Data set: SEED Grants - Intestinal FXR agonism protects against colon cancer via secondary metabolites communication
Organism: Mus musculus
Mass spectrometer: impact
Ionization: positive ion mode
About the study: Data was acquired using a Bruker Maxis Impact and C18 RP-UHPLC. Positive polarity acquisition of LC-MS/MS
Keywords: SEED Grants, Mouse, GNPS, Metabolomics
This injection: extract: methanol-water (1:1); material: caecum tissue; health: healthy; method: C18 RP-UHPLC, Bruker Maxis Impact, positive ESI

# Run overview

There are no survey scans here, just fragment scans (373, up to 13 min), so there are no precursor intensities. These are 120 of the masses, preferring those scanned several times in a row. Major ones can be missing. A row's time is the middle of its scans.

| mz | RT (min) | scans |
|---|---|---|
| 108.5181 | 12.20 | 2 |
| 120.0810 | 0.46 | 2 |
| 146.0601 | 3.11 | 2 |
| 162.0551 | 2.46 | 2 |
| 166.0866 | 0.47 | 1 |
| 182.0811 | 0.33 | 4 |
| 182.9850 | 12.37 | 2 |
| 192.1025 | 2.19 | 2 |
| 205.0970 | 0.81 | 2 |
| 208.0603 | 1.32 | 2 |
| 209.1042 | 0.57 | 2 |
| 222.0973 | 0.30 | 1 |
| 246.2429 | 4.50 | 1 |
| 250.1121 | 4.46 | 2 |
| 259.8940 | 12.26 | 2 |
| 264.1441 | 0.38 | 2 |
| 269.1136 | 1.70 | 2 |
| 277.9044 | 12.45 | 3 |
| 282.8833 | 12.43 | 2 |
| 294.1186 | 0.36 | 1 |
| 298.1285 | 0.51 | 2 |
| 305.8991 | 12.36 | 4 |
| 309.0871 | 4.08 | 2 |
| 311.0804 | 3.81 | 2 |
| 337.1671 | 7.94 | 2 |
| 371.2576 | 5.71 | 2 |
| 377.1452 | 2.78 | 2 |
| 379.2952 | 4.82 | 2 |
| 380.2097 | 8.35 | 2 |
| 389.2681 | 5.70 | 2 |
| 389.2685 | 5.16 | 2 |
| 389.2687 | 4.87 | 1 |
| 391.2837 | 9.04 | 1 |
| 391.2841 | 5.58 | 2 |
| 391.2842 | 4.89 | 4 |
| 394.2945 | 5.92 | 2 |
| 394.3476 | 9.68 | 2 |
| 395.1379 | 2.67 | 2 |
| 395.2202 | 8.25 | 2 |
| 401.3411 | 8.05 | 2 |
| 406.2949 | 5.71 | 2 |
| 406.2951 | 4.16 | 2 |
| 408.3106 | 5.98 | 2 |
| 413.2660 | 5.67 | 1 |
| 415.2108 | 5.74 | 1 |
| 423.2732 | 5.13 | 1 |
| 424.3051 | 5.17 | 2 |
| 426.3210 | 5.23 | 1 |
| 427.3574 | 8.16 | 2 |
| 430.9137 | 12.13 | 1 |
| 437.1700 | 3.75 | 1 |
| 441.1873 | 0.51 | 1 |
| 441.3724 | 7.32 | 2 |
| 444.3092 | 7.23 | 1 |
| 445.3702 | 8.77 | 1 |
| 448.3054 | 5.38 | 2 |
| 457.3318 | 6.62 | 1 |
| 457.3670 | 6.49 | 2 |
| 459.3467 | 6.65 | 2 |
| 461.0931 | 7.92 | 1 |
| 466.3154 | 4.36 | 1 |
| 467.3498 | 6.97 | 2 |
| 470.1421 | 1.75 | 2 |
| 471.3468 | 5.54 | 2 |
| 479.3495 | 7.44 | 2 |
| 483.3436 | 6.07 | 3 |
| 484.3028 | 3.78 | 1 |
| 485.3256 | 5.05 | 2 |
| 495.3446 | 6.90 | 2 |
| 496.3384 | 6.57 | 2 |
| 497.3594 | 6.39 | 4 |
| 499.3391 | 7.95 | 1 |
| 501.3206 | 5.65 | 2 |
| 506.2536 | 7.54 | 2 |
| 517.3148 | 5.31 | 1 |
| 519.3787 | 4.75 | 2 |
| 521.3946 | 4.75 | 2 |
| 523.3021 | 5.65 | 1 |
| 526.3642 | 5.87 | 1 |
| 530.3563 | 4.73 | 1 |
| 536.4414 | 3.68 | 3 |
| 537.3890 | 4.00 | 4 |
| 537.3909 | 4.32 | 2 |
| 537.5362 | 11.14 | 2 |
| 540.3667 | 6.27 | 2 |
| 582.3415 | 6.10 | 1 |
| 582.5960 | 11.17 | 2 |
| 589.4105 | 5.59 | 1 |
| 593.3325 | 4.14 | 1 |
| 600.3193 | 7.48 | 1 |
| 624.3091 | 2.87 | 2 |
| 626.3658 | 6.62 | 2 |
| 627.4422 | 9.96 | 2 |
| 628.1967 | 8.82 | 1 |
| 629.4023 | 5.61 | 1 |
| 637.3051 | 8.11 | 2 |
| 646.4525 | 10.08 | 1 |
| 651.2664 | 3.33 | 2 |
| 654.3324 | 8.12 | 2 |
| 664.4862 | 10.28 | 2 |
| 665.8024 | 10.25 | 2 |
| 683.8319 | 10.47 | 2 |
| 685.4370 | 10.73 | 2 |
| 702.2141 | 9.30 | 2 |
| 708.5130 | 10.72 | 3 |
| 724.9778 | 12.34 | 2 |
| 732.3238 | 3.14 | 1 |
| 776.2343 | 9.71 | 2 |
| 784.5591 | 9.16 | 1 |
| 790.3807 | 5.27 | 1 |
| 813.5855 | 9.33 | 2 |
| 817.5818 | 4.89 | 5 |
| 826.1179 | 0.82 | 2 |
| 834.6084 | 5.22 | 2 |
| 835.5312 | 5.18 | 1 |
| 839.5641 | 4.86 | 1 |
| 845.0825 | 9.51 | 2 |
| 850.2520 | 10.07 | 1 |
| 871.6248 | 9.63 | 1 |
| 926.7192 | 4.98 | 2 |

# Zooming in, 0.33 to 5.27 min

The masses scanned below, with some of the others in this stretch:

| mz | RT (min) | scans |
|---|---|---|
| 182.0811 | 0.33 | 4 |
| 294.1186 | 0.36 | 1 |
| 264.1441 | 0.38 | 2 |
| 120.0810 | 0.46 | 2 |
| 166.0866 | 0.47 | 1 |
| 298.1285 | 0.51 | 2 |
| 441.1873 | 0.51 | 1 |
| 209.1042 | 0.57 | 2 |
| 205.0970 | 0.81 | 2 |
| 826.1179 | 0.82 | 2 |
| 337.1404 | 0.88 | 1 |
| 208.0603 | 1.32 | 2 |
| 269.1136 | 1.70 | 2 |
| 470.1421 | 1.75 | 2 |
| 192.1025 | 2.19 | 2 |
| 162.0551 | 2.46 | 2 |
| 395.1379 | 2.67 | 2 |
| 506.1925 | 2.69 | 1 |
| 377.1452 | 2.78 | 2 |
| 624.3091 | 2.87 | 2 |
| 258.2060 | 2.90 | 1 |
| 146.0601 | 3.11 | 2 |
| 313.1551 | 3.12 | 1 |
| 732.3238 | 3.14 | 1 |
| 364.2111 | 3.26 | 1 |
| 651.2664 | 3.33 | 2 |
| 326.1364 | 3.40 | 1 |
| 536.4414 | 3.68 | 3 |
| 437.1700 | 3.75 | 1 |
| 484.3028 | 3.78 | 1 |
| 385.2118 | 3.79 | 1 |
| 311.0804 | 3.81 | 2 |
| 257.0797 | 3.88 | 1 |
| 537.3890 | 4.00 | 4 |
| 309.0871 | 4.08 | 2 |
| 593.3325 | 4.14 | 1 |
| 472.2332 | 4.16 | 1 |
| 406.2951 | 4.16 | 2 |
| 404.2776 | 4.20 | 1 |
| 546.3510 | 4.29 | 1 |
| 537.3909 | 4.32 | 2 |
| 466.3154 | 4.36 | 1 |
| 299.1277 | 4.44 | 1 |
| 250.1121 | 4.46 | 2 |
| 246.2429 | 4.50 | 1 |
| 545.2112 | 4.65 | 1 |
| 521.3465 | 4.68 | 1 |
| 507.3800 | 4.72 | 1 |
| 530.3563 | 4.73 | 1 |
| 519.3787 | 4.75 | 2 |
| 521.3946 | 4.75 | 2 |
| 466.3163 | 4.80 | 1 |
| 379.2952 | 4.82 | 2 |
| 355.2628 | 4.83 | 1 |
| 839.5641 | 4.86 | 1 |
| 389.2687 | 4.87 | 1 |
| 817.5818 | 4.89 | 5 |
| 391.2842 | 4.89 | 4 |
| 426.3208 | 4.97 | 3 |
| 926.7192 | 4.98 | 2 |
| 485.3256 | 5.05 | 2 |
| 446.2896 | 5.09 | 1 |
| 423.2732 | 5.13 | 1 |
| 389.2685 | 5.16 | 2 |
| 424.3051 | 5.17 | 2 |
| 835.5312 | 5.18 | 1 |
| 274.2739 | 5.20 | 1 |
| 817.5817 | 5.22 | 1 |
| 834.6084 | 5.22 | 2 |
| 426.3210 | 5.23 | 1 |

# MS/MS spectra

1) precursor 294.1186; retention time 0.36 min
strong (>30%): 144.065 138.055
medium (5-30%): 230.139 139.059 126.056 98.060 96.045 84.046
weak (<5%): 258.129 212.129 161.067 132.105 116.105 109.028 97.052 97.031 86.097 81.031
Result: Ion C11H20NO8+, likely [M+H]+ of C11H19NO8; structure open. Class: Organooxygen compounds.
Structure candidates for C11H19NO8 [M+H]+, most likely first:
N-Acetylmuramic Acid, CC(=O)NC1C(O)OC(CO)C(O)C1OC(C)C(=O)O, p=0.49
something else, p=0.51
Assigned peaks:
144.065 C6H10NO3+ loss of C5H10O5
138.055 C7H8NO2+
98.060 C5H8NO+ loss of C6H12O7
96.045 C5H6NO+ loss of C6H14O7

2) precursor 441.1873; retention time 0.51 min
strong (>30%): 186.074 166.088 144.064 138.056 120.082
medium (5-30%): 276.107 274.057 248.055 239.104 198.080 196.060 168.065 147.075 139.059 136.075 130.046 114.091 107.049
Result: Ion C20H29N2O9+, likely [M+H]+ of C20H28N2O9; structure open. A better scan would help confirm this.
Assigned peaks:
276.107 C11H18NO7+ loss of C9H11NO2
274.057 C10H12NO8+ loss of C10H17NO
248.055 C12H10NO5+ loss of C8H19NO4
239.104 C11H15N2O4+
196.060 C9H10NO4+
168.065 C8H10NO3+
138.056 C7H8NO2+
136.075 C8H10NO+
120.082 C8H10N+
114.091 C6H12NO+
107.049 C7H7O+

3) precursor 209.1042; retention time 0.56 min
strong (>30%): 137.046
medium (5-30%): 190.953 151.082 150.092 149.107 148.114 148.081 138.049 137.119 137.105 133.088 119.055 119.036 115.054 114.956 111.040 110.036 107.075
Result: Ion C9H13N4O2+, likely [M+H]+ of C9H12N4O2; structure open. Class: Imidazopyrimidines. A better scan would help confirm this.
Assigned peaks:
137.046 C5H5N4O+ loss of C4H8O
119.036 C7H5NO+•

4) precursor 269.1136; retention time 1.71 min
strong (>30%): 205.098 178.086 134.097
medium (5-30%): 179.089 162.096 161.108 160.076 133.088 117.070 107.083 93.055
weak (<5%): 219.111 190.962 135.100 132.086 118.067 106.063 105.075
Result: Ion C12H17N2O5+, likely [M+H]+ of C12H16N2O5; structure open.
Structure candidates for C12H16N2O5 [M+H]+, most likely first:
NC(CCCCn1c(C=O)ccc1C(=O)O)C(=O)O (in silico), p=0.19
something else, p=0.81
Assigned peaks:
205.098 C11H13N2O2+ loss of CH2O2 + H2O
178.086 C10H12NO2+ loss of C2H5NO3
161.108 C10H13N2+ loss of C2H4O5
160.076 C10H10NO+ loss of C2H7NO4
134.097 C9H12N+ loss of C3H5NO5
117.070 C9H9+ loss of C3H8N2O5
93.055 C3H9O3+ loss of C9H8N2O2

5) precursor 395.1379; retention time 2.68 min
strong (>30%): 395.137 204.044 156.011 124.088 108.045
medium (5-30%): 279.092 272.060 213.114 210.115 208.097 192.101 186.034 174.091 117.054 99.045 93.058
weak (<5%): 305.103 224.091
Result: Ion C17H23N4O5S+, likely [M+H]+ of C17H22N4O5S; structure open.
Structure candidates for C17H22N4O5S [M+H]+, most likely first:
Cc1cc(C)nc(NS(=O)(=O)c2ccc(NC3CC(O)C(CO)O3)cc2)n1 (in silico), p=0.17
something else, p=0.83
Assigned peaks:
395.137 C17H23N4O5S+ precursor
305.103 C17H13N4O2+
279.092 C14H17NO3S+•
272.060 C11H14NO5S+ loss of C6H9N3
208.097 C11H14NO3+ loss of C6H9N3O2S
174.091 C11H12NO+
156.011 C6H6NO2S+
124.088 C6H10N3+
117.054 C5H9O3+
108.045 C6H6NO+

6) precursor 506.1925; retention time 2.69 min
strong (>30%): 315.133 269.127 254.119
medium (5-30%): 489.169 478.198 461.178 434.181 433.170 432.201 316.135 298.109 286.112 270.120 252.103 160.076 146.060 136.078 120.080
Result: Ion C27H28N3O7+, likely [M+H]+ of C27H27N3O7; structure open.
Structure candidates for C27H27N3O7 [M+H]+, most likely first:
NC1Cc2ccc(O)c(c2)Oc2ccc(cc2)CC(C(=O)O)NC(=O)C(Cc2ccc(O)cc2)NC1=O (in silico), p=0.14
NC1Cc2ccc(cc2)Oc2cc(ccc2O)CC(C(=O)O)N=C(O)C(Cc2ccc(O)cc2)N=C1O (in silico), p=0.03
something else, p=0.83
Assigned peaks:
478.198 C26H28N3O6+ loss of CO
315.133 C17H19N2O4+ loss of C10H9NO3
298.109 C17H16NO4+
270.120 C12H18N2O5+•
269.127 C16H17N2O2+
254.119 C16H16NO2+
252.103 C16H14NO2+
160.076 C10H10NO+
146.060 C9H8NO+
120.080 C8H10N+

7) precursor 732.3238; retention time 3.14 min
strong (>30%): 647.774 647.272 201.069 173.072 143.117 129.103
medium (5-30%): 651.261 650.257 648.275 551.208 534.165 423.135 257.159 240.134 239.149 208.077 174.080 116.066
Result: Ion C37H44F2N9O3S+; neutral C37H43F2N9O3S, RDBE 20; structure open.
Assigned peaks:
651.261 C36H35F2N7OS+•
551.208 C33H29F2N4S+ loss of C4H15N5O3
239.149 C11H19N4O2+

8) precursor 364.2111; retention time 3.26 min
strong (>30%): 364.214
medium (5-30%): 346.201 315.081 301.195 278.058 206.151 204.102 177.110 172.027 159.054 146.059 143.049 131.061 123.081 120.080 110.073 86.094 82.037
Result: Best ion formula, uncertain: C20H30NO5+.

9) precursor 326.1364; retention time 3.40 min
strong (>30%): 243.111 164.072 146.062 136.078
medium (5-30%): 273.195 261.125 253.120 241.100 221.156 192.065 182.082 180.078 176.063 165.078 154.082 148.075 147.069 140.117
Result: Best ion formula, uncertain: C17H21NNaO4+.

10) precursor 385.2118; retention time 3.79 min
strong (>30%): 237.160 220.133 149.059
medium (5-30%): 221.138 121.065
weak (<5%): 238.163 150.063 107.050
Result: Ion formula C22H29N2O4+; adduct and structure open.
Assigned peaks:
237.160 C13H21N2O2+ loss of C9H8O2
220.133 C13H18NO2+ loss of C9H11NO2
149.059 C9H9O2+
121.065 C8H9O+
107.050 C7H7O+

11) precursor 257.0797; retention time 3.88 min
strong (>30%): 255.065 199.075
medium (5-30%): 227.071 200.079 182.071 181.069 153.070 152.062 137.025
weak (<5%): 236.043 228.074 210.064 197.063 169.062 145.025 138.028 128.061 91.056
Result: Best ion formula, uncertain: C15H13O4+. A better scan would help confirm this.

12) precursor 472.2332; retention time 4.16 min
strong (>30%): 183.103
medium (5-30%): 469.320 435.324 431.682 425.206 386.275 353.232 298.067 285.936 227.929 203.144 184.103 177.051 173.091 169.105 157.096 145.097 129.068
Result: Fragments with one fitting formula: 145.097 C6H13N2O2+.

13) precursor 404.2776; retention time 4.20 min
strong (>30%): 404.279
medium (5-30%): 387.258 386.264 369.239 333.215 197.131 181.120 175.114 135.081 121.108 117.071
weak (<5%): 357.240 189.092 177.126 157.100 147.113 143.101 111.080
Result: Best ion formula, uncertain: C24H38NO4+. A better scan would help confirm this.

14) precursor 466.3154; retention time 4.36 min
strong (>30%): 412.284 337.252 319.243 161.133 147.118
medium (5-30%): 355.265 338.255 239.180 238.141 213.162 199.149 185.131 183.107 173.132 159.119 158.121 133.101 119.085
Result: [M+H]+ of C26H43NO6. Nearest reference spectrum glycohyocholic acid, CC(CCC(=O)NCC(=O)O)C1CCC2C3C(O)C(O)C4CC(O)CCC4(C)C3CCC12C; the fit is partial, so an isomer is as likely.
Assigned peaks:
412.284 C26H38NO3+ loss of 3 H2O
355.265 C24H35O2+
337.252 C24H33O+
319.243 C24H31+
239.180 C18H23+
199.149 C15H19+
173.132 C13H17+
161.133 C12H17+
147.118 C11H15+
133.101 C10H13+

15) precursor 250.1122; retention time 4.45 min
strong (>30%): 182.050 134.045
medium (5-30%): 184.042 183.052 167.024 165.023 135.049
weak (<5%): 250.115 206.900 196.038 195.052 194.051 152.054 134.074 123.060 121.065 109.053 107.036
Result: Ion C11H16N5S+, likely [M+H]+ of C11H15N5S; structure open. Class: Imidazopyrimidines.
Structure candidates for C11H15N5S [M+H]+, most likely first:
N-(3-methylbut-2-enyl)-2-methylsulfanyl-7H-purin-6-amine, CSc1nc(NCC=C(C)C)c2[nH]cnc2n1, p=0.34
something else, p=0.66
Assigned peaks:
250.115 C11H16N5S+ precursor
182.050 C6H8N5S+ loss of C5H8
165.023 C6H5N4S+ loss of C5H11N
134.045 C5H4N5+ loss of C6H12S

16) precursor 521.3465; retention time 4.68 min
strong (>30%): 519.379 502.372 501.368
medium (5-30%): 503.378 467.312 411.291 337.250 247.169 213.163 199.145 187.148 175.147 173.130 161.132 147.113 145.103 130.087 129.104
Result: Fragments with one fitting formula: 161.132 C12H17+, 130.087 C6H12NO2+.

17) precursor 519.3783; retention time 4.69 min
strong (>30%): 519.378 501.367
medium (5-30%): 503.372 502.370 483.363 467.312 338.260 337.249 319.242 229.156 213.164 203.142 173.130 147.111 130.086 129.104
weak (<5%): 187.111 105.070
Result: Ion formula C30H51N2O5+; adduct and structure open.
Structure candidates, most likely first:
Lys-bMCA, CC(CCC(=O)NC(CCCCN)C(=O)O)C1CCC2C3C(O)C(O)C4CC(O)CCC4(C)C3CCC12C as [M+H-H2O]+ (in silico), p=0.12
CC(CCC(=O)NC(CCCCN)C(=O)O)C12CCC3C4C(O)CC5CC(O)CCC5(C)C4CCC31C2 as [M+H]+, p=0.08
something else, p=0.80
Assigned peaks:
519.378 C30H51N2O5+ precursor
501.367 C30H49N2O4+ loss of H2O
337.249 C19H33N2O3+ loss of C11H18O2
213.164 C16H21+
203.142 C14H19O+
187.111 C13H15O+
130.086 C6H12NO2+
105.070 C8H9+

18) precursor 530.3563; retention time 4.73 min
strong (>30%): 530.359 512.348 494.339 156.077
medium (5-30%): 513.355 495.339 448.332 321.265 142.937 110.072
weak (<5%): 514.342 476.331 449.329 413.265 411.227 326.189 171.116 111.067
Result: Tentative: His-DCA (C30H47N3O5, [M+H]+), CC(CCC(=O)NC(Cc1c[nH]cn1)C(=O)O)C1CCC2C3CCC4CC(O)CCC4(C)C3CC(O)C12C, or a close isomer. The spectrum does not separate it from His-CDCA (CC(CCC(=O)NC(Cc1c[nH]cn1)C(=O)O)C1CCC2C3C(O)CC4CC(O)CCC4(C)C3CCC12C).
Assigned peaks:
530.359 C30H48N3O5+ precursor
513.355 C30H47N3O4+•
512.348 C30H46N3O4+ loss of H2O
494.339 C30H44N3O3+ loss of 2 H2O
448.332 C29H42N3O+
321.265 C17H37O5+
156.077 C6H10N3O2+
110.072 C5H8N3+

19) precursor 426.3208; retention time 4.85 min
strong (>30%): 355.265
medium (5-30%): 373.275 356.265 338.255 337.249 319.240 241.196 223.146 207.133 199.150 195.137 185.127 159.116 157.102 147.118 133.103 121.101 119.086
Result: Ion C24H44NO5+, likely [M+NH4]+ of C24H40O5; structure open.
Structure candidates for C24H40O5 [M+NH4]+, most likely first:
Muricholic acid, CC(CCC(=O)O)C1CCC2C3C(O)C(O)C4CC(O)CCC4(C)C3CCC12C, p=0.28
cholic acid, CC(CCC(=O)O)C1CCC2C3C(O)CC4CC(O)CCC4(C)C3CC(O)C12C, p=0.15
1,3,12-Trihydroxycholan-24-oic acid, CC(CCC(=O)O)C1CCC2C3CCC4CC(O)CC(O)C4(C)C3CC(O)C12C, p=0.07
CC(CCC(=O)O)C1CC(O)C2C3CCC4CC(O)CCC4(C)C3C(O)CC12C, p=0.05
avicholic acid, CC(CCC(=O)O)C1C(O)CC2C3C(O)CC4CC(O)CCC4(C)C3CCC21C, p=0.04
something else, p=0.41
Assigned peaks:
373.275 C24H37O3+ loss of 2 H2O + NH3
355.265 C24H35O2+
157.102 C12H13+
147.118 C11H15+
121.101 C9H13+
119.086 C9H11+

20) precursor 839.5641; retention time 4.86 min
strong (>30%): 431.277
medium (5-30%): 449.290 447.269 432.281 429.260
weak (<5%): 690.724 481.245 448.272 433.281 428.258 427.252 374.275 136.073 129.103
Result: Ion formula C48H80NaO10+; adduct and structure open. Class: Steroids and steroid derivatives.
Assigned peaks:
449.290 C26H41O6+
447.269 C33H35O+
431.277 C24H40NaO5+
427.252 C19H39O10+

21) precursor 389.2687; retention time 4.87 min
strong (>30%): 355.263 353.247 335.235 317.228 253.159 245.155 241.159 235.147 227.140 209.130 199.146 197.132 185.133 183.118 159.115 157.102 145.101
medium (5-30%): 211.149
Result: Ion formula C24H37O4+; adduct and structure open. A better scan would help confirm this.

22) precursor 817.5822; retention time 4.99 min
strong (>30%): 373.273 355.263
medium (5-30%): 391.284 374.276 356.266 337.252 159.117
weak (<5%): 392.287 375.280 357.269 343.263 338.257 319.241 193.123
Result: Elutes with scan 19, and the two masses fit one molecule, C24H40O5, as [M+NH4]+ there and [2M+H]+ here. The ion is then C48H81O10+.
Assigned peaks:
391.284 C24H39O4+
373.273 C24H37O3+
355.263 C24H35O2+
337.252 C24H33O+
159.117 C12H15+

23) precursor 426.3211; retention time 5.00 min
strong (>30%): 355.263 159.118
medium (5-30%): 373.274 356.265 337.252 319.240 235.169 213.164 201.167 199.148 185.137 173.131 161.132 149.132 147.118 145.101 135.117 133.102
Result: Likely Muricholic acid, CC(CCC(=O)O)C1CCC2C3C(O)C(O)C4CC(O)CCC4(C)C3CCC12C (C24H40O5, [M+NH4]+). Class: Steroids and steroid derivatives.
Structure candidates for C24H40O5 [M+NH4]+, most likely first:
Muricholic acid, CC(CCC(=O)O)C1CCC2C3C(O)C(O)C4CC(O)CCC4(C)C3CCC12C, p=0.71
CC(CCC(=O)O)C1CCC2C3C(O)CC4CC(O)CCC4(C)C3C(O)CC12C, p=0.05
something else, p=0.24
Assigned peaks:
373.274 C24H37O3+ loss of 2 H2O + NH3
355.263 C24H35O2+
337.252 C24H33O+
235.169 C15H23O2+ loss of C9H21NO3
213.164 C16H21+
199.148 C15H19+
161.132 C12H17+
149.132 C11H17+
147.118 C11H15+
145.101 C11H13+
135.117 C10H15+

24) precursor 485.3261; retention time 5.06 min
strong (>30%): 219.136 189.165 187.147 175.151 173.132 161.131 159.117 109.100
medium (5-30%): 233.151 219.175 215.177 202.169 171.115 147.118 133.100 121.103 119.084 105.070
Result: Ion formula C30H45O5+; adduct and structure open. A better scan would help confirm this.
Assigned peaks:
219.175 C15H23O+
187.147 C14H19+
173.132 C13H17+
159.117 C12H15+
133.100 C10H13+
109.100 C8H13+
105.070 C8H9+

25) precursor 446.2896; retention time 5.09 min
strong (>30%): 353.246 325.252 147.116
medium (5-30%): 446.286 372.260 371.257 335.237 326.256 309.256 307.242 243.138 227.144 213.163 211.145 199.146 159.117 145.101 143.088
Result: Best ion formula, uncertain: C24H41NNaO5+. This ion alone may not settle the call.
Assigned peaks:
446.286 C24H41NNaO5+ precursor
325.252 C23H33O+
307.242 C23H31+
243.138 C16H19O2+
227.144 C16H19O+
213.163 C16H21+
159.117 C12H15+
147.116 C11H15+
145.101 C11H13+

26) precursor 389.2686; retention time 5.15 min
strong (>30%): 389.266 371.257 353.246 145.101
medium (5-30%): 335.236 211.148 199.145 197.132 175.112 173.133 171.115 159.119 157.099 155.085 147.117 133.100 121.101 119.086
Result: Ion formula C24H37O4+; adduct and structure open. Class: Steroids and steroid derivatives. Possibly formed in the source.
Assigned peaks:
389.266 C24H37O4+ precursor
371.257 C24H35O3+ loss of H2O
353.246 C24H33O2+ loss of 2 H2O
335.236 C24H31O+ loss of 3 H2O
211.148 C16H19+ loss of C8H18O4
197.132 C15H17+ loss of C9H20O4
175.112 C12H15O+
173.133 C13H17+
155.085 C12H11+
147.117 C11H15+
145.101 C11H13+
121.101 C9H13+
119.086 C9H11+

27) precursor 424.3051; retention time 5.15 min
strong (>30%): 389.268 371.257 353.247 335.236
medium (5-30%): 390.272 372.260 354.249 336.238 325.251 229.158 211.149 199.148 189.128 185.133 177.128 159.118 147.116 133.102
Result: [M+NH4]+ of C24H38O5; probably 3-alpha-7-beta-12-keto, CC(CCC(=O)O)C1CCC2C3C(O)CC4CC(O)CCC4(C)C3CC(=O)C12C or a near isomer. Class: Steroids and steroid derivatives.
Structure candidates for C24H38O5 [M+NH4]+, most likely first:
3-alpha-7-beta-12-keto, CC(CCC(=O)O)C1CCC2C3C(O)CC4CC(O)CCC4(C)C3CC(=O)C12C, p=0.45
CC(CCC(=O)O)C1CCC2C3C(=O)C(O)C4CC(O)CCC4(C)C3CCC12C, p=0.05
3alpha,12beta-Dihydroxy-11-oxo-5beta-cholan-24-oic Acid, CC(CCC(=O)O)C1CCC2C3CCC4CC(O)CCC4(C)C3C(=O)C(O)C12C, p=0.04
CC(CCC(=O)O)C1CCC2C3OC(=O)CC4CC(O)CCC4(C)C3CCC12C, p=0.03
CC(CCC(=O)O)C1CC(=O)C2C3CCC4CC(O)CCC4(C)C3CC(O)C12C, p=0.03
something else, p=0.40
Assigned peaks:
389.268 C24H37O4+ loss of H2O + NH3
371.257 C24H35O3+ loss of 2 H2O + NH3
353.247 C24H33O2+
335.236 C24H31O+
325.251 C23H33O+
229.158 C16H21O+
211.149 C16H19+
199.148 C15H19+
189.128 C13H17O+
185.133 C14H17+
177.128 C12H17O+
159.118 C12H15+
147.116 C11H15+

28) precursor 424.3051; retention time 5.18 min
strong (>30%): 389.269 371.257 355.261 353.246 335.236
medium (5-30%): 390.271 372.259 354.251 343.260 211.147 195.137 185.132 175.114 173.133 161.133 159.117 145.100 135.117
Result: Ion C24H42NO5+, likely [M+NH4]+ of C24H38O5; structure open. Class: Steroids and steroid derivatives.
Structure candidates for C24H38O5 [M+NH4]+, most likely first:
CC(CCC(=O)O)C1CCC2C3C(=O)C(O)C4CC(O)CCC4(C)C3CCC12C, p=0.10
CC1CC(=O)C(C)(CCC(=O)O)C2CCC3(C)C(C(C)CCC(=O)O)CCC3C12, p=0.06
3-alpha-7-beta-12-keto, CC(CCC(=O)O)C1CCC2C3C(O)CC4CC(O)CCC4(C)C3CC(=O)C12C, p=0.04
3alpha,9alpha-Dihydroxy-11-oxo-5beta-cholan-24-oic Acid, CC(CCC(=O)O)C1CCC2C3CCC4CC(O)CCC4(C)C3(O)C(=O)CC12C, p=0.04
something else, p=0.76
Assigned peaks:
389.269 C24H37O4+ loss of H2O + NH3
371.257 C24H35O3+ loss of 2 H2O + NH3
353.246 C24H33O2+
335.236 C24H31O+
211.147 C16H19+
185.132 C14H17+
173.133 C13H17+
161.133 C12H17+
159.117 C12H15+
145.100 C11H13+
135.117 C10H15+

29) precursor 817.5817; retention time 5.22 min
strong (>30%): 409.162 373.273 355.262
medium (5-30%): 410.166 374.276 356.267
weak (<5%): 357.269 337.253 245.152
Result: Ion formula C48H81O10+; adduct and structure open. Class: Steroids and steroid derivatives.
Assigned peaks:
373.273 C24H37O3+
355.262 C24H35O2+

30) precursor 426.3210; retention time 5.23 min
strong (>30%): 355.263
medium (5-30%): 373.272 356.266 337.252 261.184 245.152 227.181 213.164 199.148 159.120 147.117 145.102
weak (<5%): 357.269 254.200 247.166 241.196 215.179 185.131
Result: [M+NH4]+ of C24H40O5; a weak lead is cholic acid, CC(CCC(=O)O)C1CCC2C3C(O)CC4CC(O)CCC4(C)C3CC(O)C12C or something close to it. Class: Steroids and steroid derivatives. A better scan would help confirm this.
Structure candidates for C24H40O5 [M+NH4]+, most likely first:
Muricholic acid, CC(CCC(=O)O)C1CCC2C3C(O)C(O)C4CC(O)CCC4(C)C3CCC12C, p=0.09
cholic acid, CC(CCC(=O)O)C1CCC2C3C(O)CC4CC(O)CCC4(C)C3CC(O)C12C, p=0.09
CC(C(=O)O)C(C)C1CCC2C3C(O)CC4CC(O)CCC4(C)C3CC(O)C12C, p=0.03
something else, p=0.79
Assigned peaks:
355.263 C24H35O2+
337.252 C24H33O+
213.164 C16H21+
199.148 C15H19+
147.117 C11H15+

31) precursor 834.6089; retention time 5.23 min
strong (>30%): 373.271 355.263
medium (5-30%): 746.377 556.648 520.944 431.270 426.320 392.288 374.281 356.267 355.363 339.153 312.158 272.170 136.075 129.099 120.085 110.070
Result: Comes out with scan 30, and together they fit one molecule, C24H40O5, as [M+NH4]+ there and [2M+NH4]+ here. The ion is then C48H84NO10+.
Assigned peaks:
426.320 C24H44NO5+
374.281 C24H38O3+•
355.263 C24H35O2+
312.158 C19H22NO3+

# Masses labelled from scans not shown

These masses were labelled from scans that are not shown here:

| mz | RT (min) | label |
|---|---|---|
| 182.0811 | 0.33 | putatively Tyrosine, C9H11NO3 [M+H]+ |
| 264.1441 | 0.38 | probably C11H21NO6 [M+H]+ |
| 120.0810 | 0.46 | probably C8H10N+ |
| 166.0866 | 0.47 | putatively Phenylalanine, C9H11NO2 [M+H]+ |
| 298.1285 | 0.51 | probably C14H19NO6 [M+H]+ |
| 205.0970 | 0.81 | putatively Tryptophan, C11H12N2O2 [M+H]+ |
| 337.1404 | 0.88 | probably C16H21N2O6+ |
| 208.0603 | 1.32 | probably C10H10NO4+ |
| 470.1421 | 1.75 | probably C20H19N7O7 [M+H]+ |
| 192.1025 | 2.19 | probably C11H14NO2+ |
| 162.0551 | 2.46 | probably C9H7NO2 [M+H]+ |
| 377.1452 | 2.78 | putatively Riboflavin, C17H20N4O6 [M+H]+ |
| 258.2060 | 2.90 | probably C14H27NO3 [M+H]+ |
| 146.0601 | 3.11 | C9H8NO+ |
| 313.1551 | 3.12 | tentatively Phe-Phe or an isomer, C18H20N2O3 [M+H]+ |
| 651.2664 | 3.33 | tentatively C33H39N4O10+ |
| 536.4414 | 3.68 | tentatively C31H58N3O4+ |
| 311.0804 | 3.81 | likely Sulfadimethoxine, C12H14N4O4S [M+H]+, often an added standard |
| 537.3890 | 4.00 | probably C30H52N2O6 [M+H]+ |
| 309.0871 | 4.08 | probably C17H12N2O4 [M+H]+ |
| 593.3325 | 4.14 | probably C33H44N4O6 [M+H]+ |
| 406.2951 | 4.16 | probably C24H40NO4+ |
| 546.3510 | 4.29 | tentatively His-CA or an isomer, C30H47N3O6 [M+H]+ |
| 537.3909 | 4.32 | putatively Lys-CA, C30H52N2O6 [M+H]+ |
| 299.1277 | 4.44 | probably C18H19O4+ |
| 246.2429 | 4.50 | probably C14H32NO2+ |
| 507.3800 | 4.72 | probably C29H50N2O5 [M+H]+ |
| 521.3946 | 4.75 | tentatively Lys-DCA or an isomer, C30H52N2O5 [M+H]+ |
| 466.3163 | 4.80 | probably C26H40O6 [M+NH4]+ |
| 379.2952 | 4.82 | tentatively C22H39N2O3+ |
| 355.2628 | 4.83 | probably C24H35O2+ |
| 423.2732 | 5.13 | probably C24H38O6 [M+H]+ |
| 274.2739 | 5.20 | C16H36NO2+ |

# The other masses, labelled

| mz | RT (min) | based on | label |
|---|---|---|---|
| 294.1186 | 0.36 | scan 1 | probably C11H19NO8 [M+H]+ |
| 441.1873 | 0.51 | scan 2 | probably C20H28N2O9 [M+H]+ |
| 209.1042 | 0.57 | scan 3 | probably C9H12N4O2 [M+H]+ |
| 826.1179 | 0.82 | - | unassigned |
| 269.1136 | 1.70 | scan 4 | probably C12H16N2O5 [M+H]+ |
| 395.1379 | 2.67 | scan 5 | probably C17H22N4O5S [M+H]+ |
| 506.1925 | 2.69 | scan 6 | probably C27H27N3O7 [M+H]+ |
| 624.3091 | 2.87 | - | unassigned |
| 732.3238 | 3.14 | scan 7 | C37H44F2N9O3S+ |
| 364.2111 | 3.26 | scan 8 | tentatively C20H30NO5+ |
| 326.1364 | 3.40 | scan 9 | tentatively C17H21NNaO4+ |
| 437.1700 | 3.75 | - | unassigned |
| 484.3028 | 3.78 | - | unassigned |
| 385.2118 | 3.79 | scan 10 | C22H29N2O4+ |
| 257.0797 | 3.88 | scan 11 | tentatively C15H13O4+ |
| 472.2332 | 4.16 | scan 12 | unassigned |
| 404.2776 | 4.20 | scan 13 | tentatively C24H38NO4+ |
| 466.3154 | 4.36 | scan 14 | tentatively glycohyocholic acid or an isomer, C26H43NO6 [M+H]+ |
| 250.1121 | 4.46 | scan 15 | probably C11H15N5S [M+H]+ |
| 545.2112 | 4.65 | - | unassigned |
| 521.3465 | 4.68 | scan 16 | unassigned |
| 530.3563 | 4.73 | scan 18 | tentatively His-DCA or an isomer, C30H47N3O5 [M+H]+ |
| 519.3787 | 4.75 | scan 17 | C30H51N2O5+ |
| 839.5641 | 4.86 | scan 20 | C48H80NaO10+ |
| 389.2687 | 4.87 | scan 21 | probably C24H37O4+ |
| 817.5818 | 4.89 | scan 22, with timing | probably [2M+H]+ of the molecule that gives 426.3208 (likely Muricholic acid) |
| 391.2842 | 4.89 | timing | probably [M+H-H2O]+ of the molecule that gives 426.3208 (likely Muricholic acid) |
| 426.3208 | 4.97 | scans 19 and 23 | likely Muricholic acid, C24H40O5 [M+NH4]+ |
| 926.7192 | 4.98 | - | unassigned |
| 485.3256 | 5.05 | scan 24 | probably C30H45O5+ |
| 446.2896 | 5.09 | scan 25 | tentatively C24H41NNaO5+ |
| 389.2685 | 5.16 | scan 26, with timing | probably [M+H-H2O]+ of the molecule that gives 424.3051 (likely 3-alpha-7-beta-12-keto or an isomer) |
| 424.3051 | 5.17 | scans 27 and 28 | likely 3-alpha-7-beta-12-keto or an isomer, C24H38O5 [M+NH4]+ |
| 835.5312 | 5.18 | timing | probably [2M+Na]+ of the molecule that gives 424.3051 (likely 3-alpha-7-beta-12-keto or an isomer) |
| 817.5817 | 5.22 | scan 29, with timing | probably [2M+H]+ of the molecule that gives 426.3210 (tentatively cholic acid or an isomer) |
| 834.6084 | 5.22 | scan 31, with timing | probably [2M+NH4]+ of the molecule that gives 426.3210 (tentatively cholic acid or an isomer) |
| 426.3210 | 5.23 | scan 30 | tentatively cholic acid or an isomer, C24H40O5 [M+NH4]+ |

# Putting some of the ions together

- At 4.97 min, 3 masses probably come from one molecule, likely Muricholic acid (C24H40O5): 426.3208 [M+NH4]+, 391.2842 [M+H-H2O]+ and 817.5818 [2M+H]+.
- At 5.17 min, 3 masses probably come from one molecule, likely 3-alpha-7-beta-12-keto or an isomer (C24H38O5): 424.3051 [M+NH4]+, 389.2685 [M+H-H2O]+ and 835.5312 [2M+Na]+.
- At 5.23 min, 3 masses probably come from one molecule, tentatively cholic acid or an isomer (C24H40O5): 426.3210 [M+NH4]+, 817.5817 [2M+H]+ and 834.6084 [2M+NH4]+.